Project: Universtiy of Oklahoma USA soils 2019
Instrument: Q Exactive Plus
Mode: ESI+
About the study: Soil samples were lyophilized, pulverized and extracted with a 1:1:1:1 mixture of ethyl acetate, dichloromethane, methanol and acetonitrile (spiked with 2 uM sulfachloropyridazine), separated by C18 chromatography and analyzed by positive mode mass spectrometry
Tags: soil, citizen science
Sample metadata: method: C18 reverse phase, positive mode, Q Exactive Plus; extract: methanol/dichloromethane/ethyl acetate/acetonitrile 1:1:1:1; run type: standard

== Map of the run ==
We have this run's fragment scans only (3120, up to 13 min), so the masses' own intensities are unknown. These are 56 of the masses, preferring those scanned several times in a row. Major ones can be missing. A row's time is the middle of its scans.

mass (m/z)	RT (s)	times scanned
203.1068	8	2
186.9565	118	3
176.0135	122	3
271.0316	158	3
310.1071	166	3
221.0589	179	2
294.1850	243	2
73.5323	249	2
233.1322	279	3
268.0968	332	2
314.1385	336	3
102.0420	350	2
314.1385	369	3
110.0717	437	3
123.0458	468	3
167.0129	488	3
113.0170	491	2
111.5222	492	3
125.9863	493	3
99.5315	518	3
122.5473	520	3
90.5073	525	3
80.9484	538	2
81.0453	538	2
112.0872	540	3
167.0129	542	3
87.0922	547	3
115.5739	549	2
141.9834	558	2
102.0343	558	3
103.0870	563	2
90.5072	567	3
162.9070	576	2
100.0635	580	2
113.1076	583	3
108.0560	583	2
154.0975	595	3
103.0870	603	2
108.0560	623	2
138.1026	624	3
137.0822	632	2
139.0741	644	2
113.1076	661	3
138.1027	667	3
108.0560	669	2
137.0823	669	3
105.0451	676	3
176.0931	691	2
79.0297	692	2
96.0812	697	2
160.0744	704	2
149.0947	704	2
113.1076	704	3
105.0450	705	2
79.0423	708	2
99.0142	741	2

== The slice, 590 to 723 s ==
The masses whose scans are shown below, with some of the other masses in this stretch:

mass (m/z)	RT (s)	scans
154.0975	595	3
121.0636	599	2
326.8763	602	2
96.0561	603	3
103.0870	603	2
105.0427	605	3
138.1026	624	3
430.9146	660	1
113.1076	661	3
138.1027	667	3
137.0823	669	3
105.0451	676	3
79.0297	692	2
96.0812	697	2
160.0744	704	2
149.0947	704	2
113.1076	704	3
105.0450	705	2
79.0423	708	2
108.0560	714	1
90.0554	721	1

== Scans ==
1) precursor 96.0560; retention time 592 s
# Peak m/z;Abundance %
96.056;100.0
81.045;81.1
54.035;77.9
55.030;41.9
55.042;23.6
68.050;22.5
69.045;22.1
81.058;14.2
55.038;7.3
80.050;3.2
Tentative composition C4H6N3+.
Candidates for C4H5N3 [M+H]+, with the chance of each: 2-aminopyrimidine, Nc1ncccn1 (14%); something else (86%)
Fragment ions: 96.056 = C4H6N3+ precursor; 69.045 = C3H5N2+ (HCN lost); 55.030 = C2H3N2+ (C2H3N lost); 54.035 = C3H4N+ (CH2N2 lost)

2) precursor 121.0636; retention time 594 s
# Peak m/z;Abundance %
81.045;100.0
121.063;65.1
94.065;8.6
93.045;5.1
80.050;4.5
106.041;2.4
By mass alone: 93.045 C5H5N2+, 81.045 C4H5N2+. No confident formula. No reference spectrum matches.

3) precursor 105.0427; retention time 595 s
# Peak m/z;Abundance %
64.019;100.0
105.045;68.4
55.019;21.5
Tentative composition C6H5N2+.
Fragment ions: 105.045 = C6H5N2+ precursor; 64.019 = C4H2N+ (C2H3N lost)

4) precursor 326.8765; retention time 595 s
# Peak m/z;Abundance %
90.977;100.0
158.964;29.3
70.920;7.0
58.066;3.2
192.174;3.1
Likely salt cluster ion: C2H4O4Cl2F3Na3K+.

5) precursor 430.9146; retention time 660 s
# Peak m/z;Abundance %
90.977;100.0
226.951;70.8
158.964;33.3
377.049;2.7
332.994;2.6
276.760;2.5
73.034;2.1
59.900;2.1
Reads as salt cluster ion.

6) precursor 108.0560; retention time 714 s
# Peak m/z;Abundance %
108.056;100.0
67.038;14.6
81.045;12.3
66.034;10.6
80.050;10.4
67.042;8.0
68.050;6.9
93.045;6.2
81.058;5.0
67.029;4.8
Ion formula C5H6N3+; adduct and structure open.
Fragment ions: 108.056 = C5H6N3+ precursor; 81.045 = C4H5N2+ (HCN lost); 68.050 = C4H6N+ (CN2 lost); 67.029 = C3H3N2+ (C2H3N lost); 66.034 = C4H4N+ (CH2N2 lost)

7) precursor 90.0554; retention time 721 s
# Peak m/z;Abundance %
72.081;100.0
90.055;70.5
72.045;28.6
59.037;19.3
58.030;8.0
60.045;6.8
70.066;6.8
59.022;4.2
Tentative composition C3H8NO2+.

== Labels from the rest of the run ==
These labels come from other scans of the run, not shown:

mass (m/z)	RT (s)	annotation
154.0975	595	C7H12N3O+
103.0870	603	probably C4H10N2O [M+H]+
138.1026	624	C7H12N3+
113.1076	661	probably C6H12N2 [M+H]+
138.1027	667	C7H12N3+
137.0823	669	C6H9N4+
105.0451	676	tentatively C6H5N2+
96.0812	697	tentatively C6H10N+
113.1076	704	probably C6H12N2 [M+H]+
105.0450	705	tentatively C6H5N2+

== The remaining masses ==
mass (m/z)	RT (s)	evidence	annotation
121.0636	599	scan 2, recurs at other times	unassigned (perhaps background, or a peak's tail)
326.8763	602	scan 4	probably a salt cluster ion
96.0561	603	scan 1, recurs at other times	tentatively C4H6N3+ (perhaps background, or a peak's tail)
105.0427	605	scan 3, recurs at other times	tentatively C6H5N2+ (perhaps background, or a peak's tail)
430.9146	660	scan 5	probably a salt cluster ion
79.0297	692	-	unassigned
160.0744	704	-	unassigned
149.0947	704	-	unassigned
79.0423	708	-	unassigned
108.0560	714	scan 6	C5H6N3+
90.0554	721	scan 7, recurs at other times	tentatively C3H8NO2+ (perhaps background, or a peak's tail)